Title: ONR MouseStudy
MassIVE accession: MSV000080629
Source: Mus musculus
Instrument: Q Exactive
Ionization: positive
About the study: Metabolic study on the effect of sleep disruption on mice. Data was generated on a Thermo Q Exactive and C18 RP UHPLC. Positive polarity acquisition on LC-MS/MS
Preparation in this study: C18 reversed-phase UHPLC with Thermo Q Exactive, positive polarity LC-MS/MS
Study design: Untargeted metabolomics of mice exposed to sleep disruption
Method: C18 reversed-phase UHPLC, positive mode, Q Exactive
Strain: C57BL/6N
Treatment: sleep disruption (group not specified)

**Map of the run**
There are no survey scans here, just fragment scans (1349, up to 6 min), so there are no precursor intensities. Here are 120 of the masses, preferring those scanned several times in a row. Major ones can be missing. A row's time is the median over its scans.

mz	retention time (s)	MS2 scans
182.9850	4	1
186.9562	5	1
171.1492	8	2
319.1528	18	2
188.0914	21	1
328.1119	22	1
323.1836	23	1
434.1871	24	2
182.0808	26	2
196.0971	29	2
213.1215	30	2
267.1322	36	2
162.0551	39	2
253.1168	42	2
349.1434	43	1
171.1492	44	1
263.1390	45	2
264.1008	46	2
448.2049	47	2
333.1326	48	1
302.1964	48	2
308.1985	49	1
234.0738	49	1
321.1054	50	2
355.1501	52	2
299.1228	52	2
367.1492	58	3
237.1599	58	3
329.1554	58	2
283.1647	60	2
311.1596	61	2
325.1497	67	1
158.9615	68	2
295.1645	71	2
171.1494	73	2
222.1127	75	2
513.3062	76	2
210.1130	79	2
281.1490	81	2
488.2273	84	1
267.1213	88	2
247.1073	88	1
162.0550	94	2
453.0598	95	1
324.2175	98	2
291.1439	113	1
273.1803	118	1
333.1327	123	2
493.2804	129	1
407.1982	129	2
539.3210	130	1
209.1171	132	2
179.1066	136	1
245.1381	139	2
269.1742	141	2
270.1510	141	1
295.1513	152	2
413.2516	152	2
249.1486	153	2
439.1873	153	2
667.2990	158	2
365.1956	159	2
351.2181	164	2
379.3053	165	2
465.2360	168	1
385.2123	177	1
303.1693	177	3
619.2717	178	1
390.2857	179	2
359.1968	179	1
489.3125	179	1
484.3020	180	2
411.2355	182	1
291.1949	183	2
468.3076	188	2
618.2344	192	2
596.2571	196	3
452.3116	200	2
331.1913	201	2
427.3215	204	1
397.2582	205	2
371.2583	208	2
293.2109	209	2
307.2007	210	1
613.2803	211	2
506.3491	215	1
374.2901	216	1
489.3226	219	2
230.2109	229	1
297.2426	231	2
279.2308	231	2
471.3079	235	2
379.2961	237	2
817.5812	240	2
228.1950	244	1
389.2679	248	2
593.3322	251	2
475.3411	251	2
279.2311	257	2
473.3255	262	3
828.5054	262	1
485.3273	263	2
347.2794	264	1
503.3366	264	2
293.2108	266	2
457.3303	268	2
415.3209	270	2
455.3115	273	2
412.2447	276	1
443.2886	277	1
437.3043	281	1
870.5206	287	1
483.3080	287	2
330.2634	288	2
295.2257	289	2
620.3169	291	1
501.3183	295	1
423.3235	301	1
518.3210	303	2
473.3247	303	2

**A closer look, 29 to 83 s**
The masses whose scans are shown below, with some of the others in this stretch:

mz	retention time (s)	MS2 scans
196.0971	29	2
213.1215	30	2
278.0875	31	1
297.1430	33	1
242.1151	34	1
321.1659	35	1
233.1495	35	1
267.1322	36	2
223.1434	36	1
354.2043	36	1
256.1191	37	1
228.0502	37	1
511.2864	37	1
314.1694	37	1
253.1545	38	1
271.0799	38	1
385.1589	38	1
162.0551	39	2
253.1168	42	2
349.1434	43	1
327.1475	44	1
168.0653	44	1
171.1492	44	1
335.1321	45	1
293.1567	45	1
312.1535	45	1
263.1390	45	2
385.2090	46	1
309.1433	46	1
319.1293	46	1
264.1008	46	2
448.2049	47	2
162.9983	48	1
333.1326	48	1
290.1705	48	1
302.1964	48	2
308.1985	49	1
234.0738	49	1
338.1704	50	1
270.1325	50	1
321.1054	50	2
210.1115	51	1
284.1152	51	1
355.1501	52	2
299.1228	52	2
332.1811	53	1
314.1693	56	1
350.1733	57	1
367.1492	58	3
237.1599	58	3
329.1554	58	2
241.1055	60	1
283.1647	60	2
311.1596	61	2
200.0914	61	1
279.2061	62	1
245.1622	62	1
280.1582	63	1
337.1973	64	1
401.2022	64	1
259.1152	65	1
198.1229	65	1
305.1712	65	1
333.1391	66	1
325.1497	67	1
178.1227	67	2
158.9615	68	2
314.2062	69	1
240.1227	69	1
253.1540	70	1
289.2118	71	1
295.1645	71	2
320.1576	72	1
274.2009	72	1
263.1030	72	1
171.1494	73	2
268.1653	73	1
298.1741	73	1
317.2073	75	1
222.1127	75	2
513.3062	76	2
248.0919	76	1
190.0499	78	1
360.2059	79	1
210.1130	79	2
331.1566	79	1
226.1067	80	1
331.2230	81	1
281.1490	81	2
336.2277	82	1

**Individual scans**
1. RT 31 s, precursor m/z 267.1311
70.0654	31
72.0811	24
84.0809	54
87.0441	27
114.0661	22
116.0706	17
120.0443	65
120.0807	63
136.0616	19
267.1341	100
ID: Best ion formula, uncertain: C13H19N2O4+. A better scan would help confirm this.
Assigned peaks:
- 267.1341 = precursor
- 136.0616 = C4H10NO4+
- 120.0807 = C8H10N+
- 120.0443 = C7H6NO+
- 116.0706 = C5H10NO2+
- 87.0441 = C4H7O2+
- 84.0809 = C5H10N+
- 72.0811 = C4H10N+
- 70.0654 = C4H8N+
Candidates for C13H18N2O4 [M+H]+, with the chance of each:
- 0.22 2-(4-aminobutanoylamino)-3-(4-hydroxyphenyl)propanoic acid, NCCCC(=O)NC(Cc1ccc(O)cc1)C(=O)O
- 0.07 CC(CC(N)=O)NC(Cc1ccc(O)cc1)C(=O)O
- 0.71 none of these

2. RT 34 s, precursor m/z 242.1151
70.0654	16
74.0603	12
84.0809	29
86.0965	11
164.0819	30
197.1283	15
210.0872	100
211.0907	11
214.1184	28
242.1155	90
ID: Best ion formula, uncertain: C10H16N3O4+. A better scan would help confirm this.
Assigned peaks:
- 242.1155 = precursor
- 214.1184 = C9H16N3O3+
- 210.0872 = C9H12N3O3+
- 164.0819 = C8H10N3O+
- 86.0965 = C5H12N+
- 84.0809 = C5H10N+
- 74.0603 = C3H8NO+
- 70.0654 = C4H8N+
Candidates for C10H15N3O4 [M+H]+, with the chance of each:
- 0.22 COCCC(=O)NC(Cc1cnc[nH]1)C(=O)O
- 0.78 none of these

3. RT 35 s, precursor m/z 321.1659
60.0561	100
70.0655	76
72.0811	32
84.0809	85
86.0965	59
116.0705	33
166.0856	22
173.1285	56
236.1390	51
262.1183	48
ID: Best ion formula, uncertain: C13H25N2O7+. A better scan would help confirm this.
Assigned peaks:
- 173.1285 = C8H17N2O2+
- 166.0856 = C9H12NO2+
- 116.0705 = C5H10NO2+
- 86.0965 = C5H12N+
- 84.0809 = C5H10N+
- 72.0811 = C4H10N+
- 70.0655 = C4H8N+

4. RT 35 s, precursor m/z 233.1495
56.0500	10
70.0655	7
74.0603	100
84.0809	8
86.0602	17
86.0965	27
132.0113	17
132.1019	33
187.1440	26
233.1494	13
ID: Ion C10H21N2O4+, likely [M+H]+ of C10H20N2O4; structure open. Class: Carboxylic acids and derivatives.
Assigned peaks:
- 233.1494 = precursor
- 187.1440 = C9H19N2O2+
- 132.1019 = C6H14NO2+
- 86.0965 = C5H12N+
- 86.0602 = C4H8NO+
- 84.0809 = C5H10N+
- 74.0603 = C3H8NO+
- 70.0655 = C4H8N+
- 56.0500 = C3H6N+

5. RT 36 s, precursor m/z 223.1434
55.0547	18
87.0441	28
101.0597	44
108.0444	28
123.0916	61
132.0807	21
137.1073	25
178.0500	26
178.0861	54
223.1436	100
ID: Best ion formula, uncertain: C12H19N2O2+.
Assigned peaks:
- 223.1436 = precursor
- 178.0861 = C10H12NO2+
- 137.1073 = C8H13N2+
- 132.0807 = C9H10N+
- 123.0916 = C7H11N2+
- 108.0444 = C6H6NO+
- 101.0597 = C5H9O2+
- 87.0441 = C4H7O2+
- 55.0547 = C4H7+

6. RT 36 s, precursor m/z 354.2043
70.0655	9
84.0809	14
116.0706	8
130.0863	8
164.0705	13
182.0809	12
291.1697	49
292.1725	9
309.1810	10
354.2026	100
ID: Low-mass fragments fit 116.0706 C5H10NO2+, 84.0809 C5H10N+, 70.0655 C4H8N+. Commonly read as 84.0809 (lysine or pipecolate immonium), 70.0655 (proline immonium), though other structures fit. Ranked ion formulas (unconfirmed): C17H28N3O5+, score 0.20.

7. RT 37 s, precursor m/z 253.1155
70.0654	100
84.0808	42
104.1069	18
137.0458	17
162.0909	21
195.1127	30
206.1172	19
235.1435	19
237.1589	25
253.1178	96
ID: Best ion formula, uncertain: C10H18N2NaO4+. A better scan would help confirm this.
Assigned peaks:
- 253.1178 = precursor
- 195.1127 = C10H15N2O2+
- 162.0909 = C10H12NO+
- 104.1069 = C5H14NO+
- 84.0808 = C5H10N+
- 70.0654 = C4H8N+
Candidates for C10H18N2O4 [M+Na]+, with the chance of each:
- 0.28 N,N'-Diacetyl-lysine, CC(=O)NCCCCC(NC(C)=O)C(=O)O
- 0.72 none of these

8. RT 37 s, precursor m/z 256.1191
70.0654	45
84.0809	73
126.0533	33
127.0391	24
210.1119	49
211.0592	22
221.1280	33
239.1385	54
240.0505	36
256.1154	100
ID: Low-mass fragments fit 84.0809 C5H10N+, 70.0654 C4H8N+. Commonly read as 84.0809 (lysine or pipecolate immonium), 70.0654 (proline immonium), though other structures fit.

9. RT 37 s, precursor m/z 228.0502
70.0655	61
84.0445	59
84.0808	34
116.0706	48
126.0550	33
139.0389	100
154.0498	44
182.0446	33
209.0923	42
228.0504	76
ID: Best ion formula, uncertain: C9H10NO6+.
Assigned peaks:
- 228.0504 = precursor
- 182.0446 = C8H8NO4+
- 154.0498 = C7H8NO3+
- 139.0389 = C7H7O3+
- 126.0550 = C6H8NO2+
- 84.0445 = C4H6NO+

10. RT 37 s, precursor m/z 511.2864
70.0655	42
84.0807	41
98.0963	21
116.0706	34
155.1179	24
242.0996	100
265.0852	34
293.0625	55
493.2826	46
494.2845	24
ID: Best ion formula, uncertain: C28H39N4O5+. A better scan would help confirm this.
Assigned peaks:
- 493.2826 = C28H37N4O4+
- 265.0852 = C17H13O3+
- 155.1179 = C8H15N2O+
- 116.0706 = C5H10NO2+
- 98.0963 = C6H12N+
- 84.0807 = C5H10N+
- 70.0655 = C4H8N+

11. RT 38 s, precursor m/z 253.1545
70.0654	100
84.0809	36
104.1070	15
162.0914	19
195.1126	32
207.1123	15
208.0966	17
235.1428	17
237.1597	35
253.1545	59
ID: Tentatively NCCCCNC(Cc1ccc(O)cc1)C(=O)O or a related isomer (C13H20N2O3, [M+H]+).
Assigned peaks:
- 253.1545 = precursor
- 235.1428 = C13H19N2O2+
- 208.0966 = C11H14NO3+
- 207.1123 = C11H15N2O2+
- 195.1126 = C10H15N2O2+
- 162.0914 = C10H12NO+
- 104.1070 = C5H14NO+
- 84.0809 = C5H10N+
- 70.0654 = C4H8N+
Candidates for C13H20N2O3 [M+H]+, with the chance of each:
- 0.46 NCCCCNC(Cc1ccc(O)cc1)C(=O)O
- 0.54 none of these

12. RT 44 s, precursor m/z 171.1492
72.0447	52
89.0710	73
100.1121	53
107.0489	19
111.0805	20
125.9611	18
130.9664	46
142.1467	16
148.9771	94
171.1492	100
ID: Ion C9H19N2O+, likely [M+H]+ of C9H18N2O; structure open.

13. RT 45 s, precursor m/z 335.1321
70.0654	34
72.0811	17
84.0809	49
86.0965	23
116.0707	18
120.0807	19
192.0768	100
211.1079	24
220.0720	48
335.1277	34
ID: Low-mass fragments fit 120.0807 C8H10N+, 116.0707 C5H10NO2+, 86.0965 C5H12N+, 84.0809 C5H10N+, 72.0811 C4H10N+, 70.0654 C4H8N+. Commonly read as 120.0807 (phenylalanine immonium), 86.0965 (leucine or isoleucine immonium), 84.0809 (lysine or pipecolate immonium), though other structures fit.

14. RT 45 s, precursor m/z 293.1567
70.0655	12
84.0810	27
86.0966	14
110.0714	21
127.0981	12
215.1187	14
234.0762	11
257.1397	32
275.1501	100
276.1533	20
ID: Low-mass fragments fit 86.0966 C5H12N+, 84.0810 C5H10N+, 70.0655 C4H8N+. Commonly read as 84.0810 (lysine or pipecolate immonium), though other structures fit.

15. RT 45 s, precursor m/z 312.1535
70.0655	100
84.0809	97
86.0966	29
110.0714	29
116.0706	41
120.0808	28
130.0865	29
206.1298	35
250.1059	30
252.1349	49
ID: Ion C12H23N3NaO5+, likely [M+Na]+ of C12H23N3O5; structure open. This ion alone may not settle the call.
Assigned peaks:
- 252.1349 = C12H18N3O3+
- 250.1059 = C11H17NNaO4+
- 206.1298 = C11H16N3O+
- 130.0865 = C6H12NO2+
- 120.0808 = C8H10N+
- 116.0706 = C5H10NO2+
- 110.0714 = C5H8N3+
- 86.0966 = C5H12N+
- 84.0809 = C5H10N+
- 70.0655 = C4H8N+

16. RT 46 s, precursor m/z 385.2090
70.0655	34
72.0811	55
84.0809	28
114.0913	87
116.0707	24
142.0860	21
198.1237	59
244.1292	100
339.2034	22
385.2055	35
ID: Precursor loses CH2O2 to 339.2034. Low-mass fragments fit 116.0707 C5H10NO2+, 84.0809 C5H10N+, 72.0811 C4H10N+, 70.0655 C4H8N+. Commonly read as 84.0809 (lysine or pipecolate immonium), 70.0655 (proline immonium), though other structures fit.

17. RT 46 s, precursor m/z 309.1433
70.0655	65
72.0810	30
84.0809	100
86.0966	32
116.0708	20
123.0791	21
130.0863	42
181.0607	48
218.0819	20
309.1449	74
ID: Tentatively O=C(O)C(Cc1c[nH]c2ccccc12)NCC(O)C(O)CO (C15H20N2O5, [M+H]+). A better scan would help confirm this.
Assigned peaks:
- 309.1449 = precursor
- 218.0819 = C12H12NO3+
- 181.0607 = C8H9N2O3+
- 130.0863 = C6H12NO2+
- 116.0708 = C5H10NO2+
- 86.0966 = C5H12N+
- 84.0809 = C5H10N+
- 72.0810 = C4H10N+
- 70.0655 = C4H8N+
Candidates for C15H20N2O5 [M+H]+, with the chance of each:
- 0.66 O=C(O)C(Cc1c[nH]c2ccccc12)NCC(O)C(O)CO
- 0.34 none of these

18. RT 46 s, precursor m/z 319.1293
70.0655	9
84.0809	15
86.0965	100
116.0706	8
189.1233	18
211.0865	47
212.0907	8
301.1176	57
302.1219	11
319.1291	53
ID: Ion C16H19N2O5+, likely [M+H]+ of C16H18N2O5; structure open. A better scan would help confirm this.
Assigned peaks:
- 319.1291 = precursor
- 301.1176 = C16H17N2O4+
- 211.0865 = C13H11N2O+
- 116.0706 = C5H10NO2+
- 86.0965 = C5H12N+
- 84.0809 = C5H10N+
- 70.0655 = C4H8N+
Candidates for C16H18N2O5 [M+H]+, with the chance of each:
- 0.08 1-(9H-pyrido[3,4-b]indol-1-yl)pentane-1,2,3,4,5-pentol, OCC(O)C(O)C(O)C(O)c1nccc2c1[nH]c1ccccc12 (in silico)
- 0.04 OCc1cc2c([nH]c3ccccc32)c(C(O)C(O)C(O)CO)n1
- 0.03 1-(1H-perimidin-2-yl)pentane-1,2,3,4,5-pentol, OCC(O)C(O)C(O)C(O)C1=Nc2cccc3cccc(c23)N1
- 0.85 none of these

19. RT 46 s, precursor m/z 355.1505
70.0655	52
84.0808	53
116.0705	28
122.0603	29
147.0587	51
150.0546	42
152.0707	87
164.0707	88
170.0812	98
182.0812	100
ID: Best ion formula, uncertain: C16H23N2O7+. A better scan would help confirm this.
Assigned peaks:
- 182.0812 = C9H12NO3+
- 170.0812 = C8H12NO3+
- 164.0707 = C9H10NO2+
- 152.0707 = C8H10NO2+
- 150.0546 = C8H8NO2+
- 122.0603 = C7H8NO+
- 116.0705 = C5H10NO2+
- 84.0808 = C5H10N+
- 70.0655 = C4H8N+

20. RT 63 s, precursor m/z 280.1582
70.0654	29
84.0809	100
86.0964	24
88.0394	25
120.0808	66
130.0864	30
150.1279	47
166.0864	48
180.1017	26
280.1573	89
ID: Low-mass fragments fit 150.1279 C10H16N+, 120.0808 C8H10N+, 88.0394 C3H6NO2+, 86.0964 C5H12N+, 84.0809 C5H10N+, 70.0654 C4H8N+. Commonly read as 120.0808 (phenylalanine immonium), 86.0964 (leucine or isoleucine immonium), 84.0809 (lysine or pipecolate immonium), though other structures fit. Ranked ion formulas (unconfirmed): C12H26NO4S+, score 0.11.

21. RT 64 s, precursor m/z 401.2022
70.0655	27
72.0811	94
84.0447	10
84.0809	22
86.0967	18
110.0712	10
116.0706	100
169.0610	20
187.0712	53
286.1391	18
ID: Ion C17H29N4O7+, likely [M+H]+ of C17H28N4O7; structure open.
Assigned peaks:
- 286.1391 = C12H20N3O5+
- 187.0712 = C7H11N2O4+
- 169.0610 = C7H9N2O3+
- 116.0706 = C5H10NO2+
- 110.0712 = C5H8N3+
- 86.0967 = C5H12N+
- 84.0809 = C5H10N+
- 84.0447 = C4H6NO+
- 72.0811 = C4H10N+
- 70.0655 = C4H8N+
Candidates for C17H28N4O7 [M+H]+, with the chance of each:
- 0.16 CC(C)C(NC(=O)CNC(=O)C(N)CCC(=O)O)C(=O)N1CCCC1C(=O)O (in silico)
- 0.84 none of these

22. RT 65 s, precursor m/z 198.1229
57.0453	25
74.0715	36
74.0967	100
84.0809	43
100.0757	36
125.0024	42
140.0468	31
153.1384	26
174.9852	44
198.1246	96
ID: Best ion formula, uncertain: C9H16N3O2+.
Assigned peaks:
- 198.1246 = precursor
- 140.0468 = C5H6N3O2+
- 100.0757 = C5H10NO+
- 84.0809 = C5H10N+
- 74.0967 = C4H12N+
- 57.0453 = C2H5N2+

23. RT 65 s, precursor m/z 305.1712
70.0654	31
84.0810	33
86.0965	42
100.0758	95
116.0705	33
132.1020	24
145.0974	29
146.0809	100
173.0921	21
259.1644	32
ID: Ion C13H25N2O6+, likely [M+H]+ of C13H24N2O6; structure open.
Assigned peaks:
- 259.1644 = C12H23N2O4+
- 173.0921 = C7H13N2O3+
- 146.0809 = C6H12NO3+
- 145.0974 = C6H13N2O2+
- 132.1020 = C6H14NO2+
- 116.0705 = C5H10NO2+
- 100.0758 = C5H10NO+
- 86.0965 = C5H12N+
- 84.0810 = C5H10N+
- 70.0654 = C4H8N+
Candidates for C13H24N2O6 [M+H]+, with the chance of each:
- 0.05 CCC(C)C(NC(=O)C(NC(C)C(=O)O)C(C)O)C(=O)O (in silico)
- 0.05 CCC(C)C(NC(=O)C(C)NC(C(=O)O)C(C)O)C(=O)O (in silico)
- 0.90 none of these

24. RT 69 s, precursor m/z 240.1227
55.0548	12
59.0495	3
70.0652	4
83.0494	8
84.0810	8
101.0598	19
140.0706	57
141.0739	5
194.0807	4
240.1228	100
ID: Composition C12H18NO4+; not identified further.
Assigned peaks:
- 240.1228 = precursor
- 194.0807 = C10H12NO3+
- 140.0706 = C7H10NO2+
- 101.0598 = C5H9O2+
- 84.0810 = C5H10N+
- 83.0494 = C5H7O+
- 70.0652 = C4H8N+
- 59.0495 = C3H7O+
- 55.0548 = C4H7+
Candidates for C12H17NO4 [M+H]+, with the chance of each:
- 0.17 CCc1c(O)c(=O)ccn1CCCCC(=O)O (in silico)
- 0.83 none of these

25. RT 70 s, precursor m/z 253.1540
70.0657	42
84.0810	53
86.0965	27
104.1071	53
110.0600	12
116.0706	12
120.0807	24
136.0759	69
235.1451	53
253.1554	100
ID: Level 4: C13H20N2O3 | [M+H]+.
Assigned peaks:
- 253.1554 = precursor
- 235.1451 = C13H19N2O2+
- 136.0759 = C8H10NO+
- 120.0807 = C8H10N+
- 116.0706 = C5H10NO2+
- 110.0600 = C6H8NO+
- 104.1071 = C5H14NO+
- 86.0965 = C5H12N+
- 84.0810 = C5H10N+
- 70.0657 = C4H8N+

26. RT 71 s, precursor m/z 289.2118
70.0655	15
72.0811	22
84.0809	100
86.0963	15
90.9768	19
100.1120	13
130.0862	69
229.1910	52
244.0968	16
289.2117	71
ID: Ion C14H29N2O4+, likely [M+H]+ of C14H28N2O4; structure open. Class: Carboxylic acids and derivatives.
Assigned peaks:
- 289.2117 = precursor
- 229.1910 = C12H25N2O2+
- 130.0862 = C6H12NO2+
- 100.1120 = C6H14N+
- 86.0963 = C5H12N+
- 84.0809 = C5H10N+
- 72.0811 = C4H10N+
- 70.0655 = C4H8N+

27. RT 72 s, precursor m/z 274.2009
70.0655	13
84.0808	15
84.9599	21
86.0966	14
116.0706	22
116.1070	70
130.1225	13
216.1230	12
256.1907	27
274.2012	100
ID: Best ion formula, uncertain: C14H28NO4+.
Assigned peaks:
- 274.2012 = precursor
- 256.1907 = C14H26NO3+
- 216.1230 = C10H18NO4+
- 130.1225 = C7H16NO+
- 116.1070 = C6H14NO+
- 116.0706 = C5H10NO2+
- 86.0966 = C5H12N+
- 84.0808 = C5H10N+
- 70.0655 = C4H8N+

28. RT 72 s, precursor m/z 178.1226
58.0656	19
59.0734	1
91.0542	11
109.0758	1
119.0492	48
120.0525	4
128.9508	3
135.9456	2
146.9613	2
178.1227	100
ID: Composition C11H16NO+; not identified further. Class: Benzene and substituted derivatives.
Assigned peaks:
- 178.1227 = precursor
- 119.0492 = C8H7O+
- 91.0542 = C7H7+
- 58.0656 = C3H8N+
Candidates for C11H16NO [M]+, with the chance of each:
- 0.34 (3-formylphenyl)methyl-trimethylazanium, C[N+](C)(C)Cc1cccc(C=O)c1
- 0.27 (2-formylphenyl)methyl-trimethylazanium, C[N+](C)(C)Cc1ccccc1C=O
- 0.16 trimethyl(phenacyl)azanium, C[N+](C)(C)CC(=O)c1ccccc1
- 0.04 (4-formylphenyl)methyl-trimethylazanium, C[N+](C)(C)Cc1ccc(C=O)cc1
- 0.19 none of these

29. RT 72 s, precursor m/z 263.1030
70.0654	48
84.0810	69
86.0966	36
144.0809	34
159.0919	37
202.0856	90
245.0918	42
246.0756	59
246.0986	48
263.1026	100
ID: Ion C13H15N2O4+, likely [M+H]+ of C13H14N2O4; structure open.
Assigned peaks:
- 263.1026 = precursor
- 246.0756 = C13H12NO4+
- 245.0918 = C13H13N2O3+
- 202.0856 = C12H12NO2+
- 159.0919 = C10H11N2+
- 144.0809 = C10H10N+
- 84.0810 = C5H10N+
- 70.0654 = C4H8N+

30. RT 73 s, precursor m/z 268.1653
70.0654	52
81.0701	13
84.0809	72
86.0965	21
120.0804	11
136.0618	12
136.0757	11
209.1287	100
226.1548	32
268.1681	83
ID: Best ion formula, uncertain: C13H22N3O3+.
Assigned peaks:
- 268.1681 = precursor
- 226.1548 = C11H20N3O2+
- 209.1287 = C11H17N2O2+
- 136.0757 = C8H10NO+
- 120.0804 = C8H10N+
- 86.0965 = C5H12N+
- 84.0809 = C5H10N+
- 81.0701 = C6H9+
- 70.0654 = C4H8N+

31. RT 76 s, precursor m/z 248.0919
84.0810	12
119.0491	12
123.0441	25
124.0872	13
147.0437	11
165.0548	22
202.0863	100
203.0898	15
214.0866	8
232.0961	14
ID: Ion C13H14NO4+, likely [M+H]+ of C13H13NO4; structure open.
Assigned peaks:
- 202.0863 = C12H12NO2+
- 165.0548 = C9H9O3+
- 147.0437 = C9H7O2+
- 123.0441 = C7H7O2+
- 119.0491 = C8H7O+
- 84.0810 = C5H10N+
Candidates for C13H13NO4 [M+H]+, with the chance of each:
- 0.40 2-(but-2-ynoylamino)-3-(4-hydroxyphenyl)propanoic acid, CC#CC(=O)NC(Cc1ccc(O)cc1)C(=O)O
- 0.60 none of these

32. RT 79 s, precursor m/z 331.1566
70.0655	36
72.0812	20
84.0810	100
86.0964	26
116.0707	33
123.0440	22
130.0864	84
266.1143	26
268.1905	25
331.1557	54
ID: Low-mass fragments fit 116.0707 C5H10NO2+, 86.0964 C5H12N+, 84.0810 C5H10N+, 72.0812 C4H10N+, 70.0655 C4H8N+. Commonly read as 86.0964 (leucine or isoleucine immonium), 84.0810 (lysine or pipecolate immonium), 70.0655 (proline immonium), though other structures fit.

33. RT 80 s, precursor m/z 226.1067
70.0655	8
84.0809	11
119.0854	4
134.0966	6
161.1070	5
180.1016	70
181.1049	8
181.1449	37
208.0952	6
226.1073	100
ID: Ion C11H16NO4+, likely [M+H]+ of C11H15NO4; structure open.
Assigned peaks:
- 226.1073 = precursor
- 208.0952 = C11H14NO3+
- 180.1016 = C10H14NO2+
- 134.0966 = C9H12N+
- 119.0854 = C9H11+
- 84.0809 = C5H10N+
- 70.0655 = C4H8N+

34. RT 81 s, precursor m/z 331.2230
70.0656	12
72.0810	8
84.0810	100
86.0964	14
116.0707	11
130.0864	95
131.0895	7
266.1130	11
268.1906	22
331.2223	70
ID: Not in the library, but it fragments like Lys-C8:0 (CCCCCCCC(=O)NC(CCCCN)C(=O)O) offset by +58.0055 = +C2H2O2. Likely C16H30N2O5, observed as [M+H]+. The link is tentative.
Assigned peaks:
- 331.2223 = precursor
- 268.1906 = C15H26NO3+
- 130.0864 = C6H12NO2+
- 116.0707 = C5H10NO2+
- 86.0964 = C5H12N+
- 84.0810 = C5H10N+
- 72.0810 = C4H10N+
- 70.0656 = C4H8N+

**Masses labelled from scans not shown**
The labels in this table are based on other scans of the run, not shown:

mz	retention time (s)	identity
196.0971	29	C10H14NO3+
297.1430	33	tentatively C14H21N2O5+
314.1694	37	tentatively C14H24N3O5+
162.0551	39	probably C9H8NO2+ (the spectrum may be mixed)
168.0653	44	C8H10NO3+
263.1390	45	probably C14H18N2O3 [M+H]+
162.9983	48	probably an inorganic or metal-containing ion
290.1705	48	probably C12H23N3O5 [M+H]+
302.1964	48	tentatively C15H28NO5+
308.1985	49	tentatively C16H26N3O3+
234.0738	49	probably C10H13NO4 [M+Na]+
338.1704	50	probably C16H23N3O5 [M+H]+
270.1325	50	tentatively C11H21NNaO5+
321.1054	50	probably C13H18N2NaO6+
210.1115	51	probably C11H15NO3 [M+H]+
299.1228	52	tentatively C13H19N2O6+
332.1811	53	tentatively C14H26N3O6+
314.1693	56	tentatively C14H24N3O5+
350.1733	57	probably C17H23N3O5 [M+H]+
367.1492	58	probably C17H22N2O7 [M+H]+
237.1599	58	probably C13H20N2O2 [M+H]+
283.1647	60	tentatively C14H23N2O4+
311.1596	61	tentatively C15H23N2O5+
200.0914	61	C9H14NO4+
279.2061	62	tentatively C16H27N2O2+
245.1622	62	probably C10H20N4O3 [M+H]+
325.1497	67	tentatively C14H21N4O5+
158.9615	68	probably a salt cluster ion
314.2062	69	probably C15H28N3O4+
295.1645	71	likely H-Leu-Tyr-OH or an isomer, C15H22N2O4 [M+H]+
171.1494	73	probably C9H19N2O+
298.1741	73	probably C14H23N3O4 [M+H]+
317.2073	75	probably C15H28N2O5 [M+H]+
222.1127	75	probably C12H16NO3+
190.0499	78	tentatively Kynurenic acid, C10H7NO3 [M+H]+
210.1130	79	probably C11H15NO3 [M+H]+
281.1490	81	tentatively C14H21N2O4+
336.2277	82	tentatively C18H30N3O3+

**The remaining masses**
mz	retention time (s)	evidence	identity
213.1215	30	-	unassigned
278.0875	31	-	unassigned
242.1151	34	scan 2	tentatively C10H16N3O4+
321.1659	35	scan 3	tentatively C13H25N2O7+
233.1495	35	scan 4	probably C10H20N2O4 [M+H]+
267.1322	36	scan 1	tentatively C13H19N2O4+
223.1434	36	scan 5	tentatively C12H19N2O2+
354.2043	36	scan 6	unassigned
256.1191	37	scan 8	unassigned
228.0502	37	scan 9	tentatively C9H10NO6+
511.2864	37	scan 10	tentatively C28H39N4O5+
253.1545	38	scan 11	tentatively NCCCCNC(Cc1ccc(O)cc1)C(=O)O or an isomer, C13H20N2O3 [M+H]+
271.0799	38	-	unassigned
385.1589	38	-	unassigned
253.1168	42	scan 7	tentatively C10H18N2NaO4+
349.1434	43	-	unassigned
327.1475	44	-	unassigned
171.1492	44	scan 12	probably C9H18N2O [M+H]+
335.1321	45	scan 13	unassigned
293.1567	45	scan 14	unassigned
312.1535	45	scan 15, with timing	probably [M+Na]+ of the molecule that gives 290.1705 (C12H23N3O5)
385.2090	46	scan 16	unassigned
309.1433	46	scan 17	tentatively O=C(O)C(Cc1c[nH]c2ccccc12)NCC(O)C(O)CO, C15H20N2O5 [M+H]+
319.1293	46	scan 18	probably C16H18N2O5 [M+H]+
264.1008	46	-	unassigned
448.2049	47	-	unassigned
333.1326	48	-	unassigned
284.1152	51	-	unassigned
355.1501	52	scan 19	tentatively C16H23N2O7+
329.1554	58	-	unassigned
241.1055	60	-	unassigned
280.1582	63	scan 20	unassigned
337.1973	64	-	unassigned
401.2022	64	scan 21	probably C17H28N4O7 [M+H]+
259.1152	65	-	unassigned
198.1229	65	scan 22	tentatively C9H16N3O2+
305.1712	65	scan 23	probably C13H24N2O6 [M+H]+
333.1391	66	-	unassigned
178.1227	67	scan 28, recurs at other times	C11H16NO+ (perhaps background, or a peak's tail)
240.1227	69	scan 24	C12H18NO4+
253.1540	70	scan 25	probably C13H20N2O3 [M+H]+
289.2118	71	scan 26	probably C14H28N2O4 [M+H]+
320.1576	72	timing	probably [M+Na]+ of the molecule that gives 298.1741 (C14H23N3O4)
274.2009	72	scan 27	tentatively C14H28NO4+
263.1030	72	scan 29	probably C13H14N2O4 [M+H]+
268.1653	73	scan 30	tentatively C13H22N3O3+
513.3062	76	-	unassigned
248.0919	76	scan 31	probably C13H13NO4 [M+H]+
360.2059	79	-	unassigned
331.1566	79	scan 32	unassigned
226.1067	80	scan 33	probably C11H15NO4 [M+H]+
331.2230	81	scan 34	probably C16H30N2O5 [M+H]+

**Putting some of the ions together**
- At 48 s, 2 masses probably come from one molecule, C12H23N3O5: 290.1705 [M+H]+ and 312.1535 [M+Na]+.
- At 73 s, 2 masses probably come from one molecule, C14H23N3O4: 298.1741 [M+H]+ and 320.1576 [M+Na]+.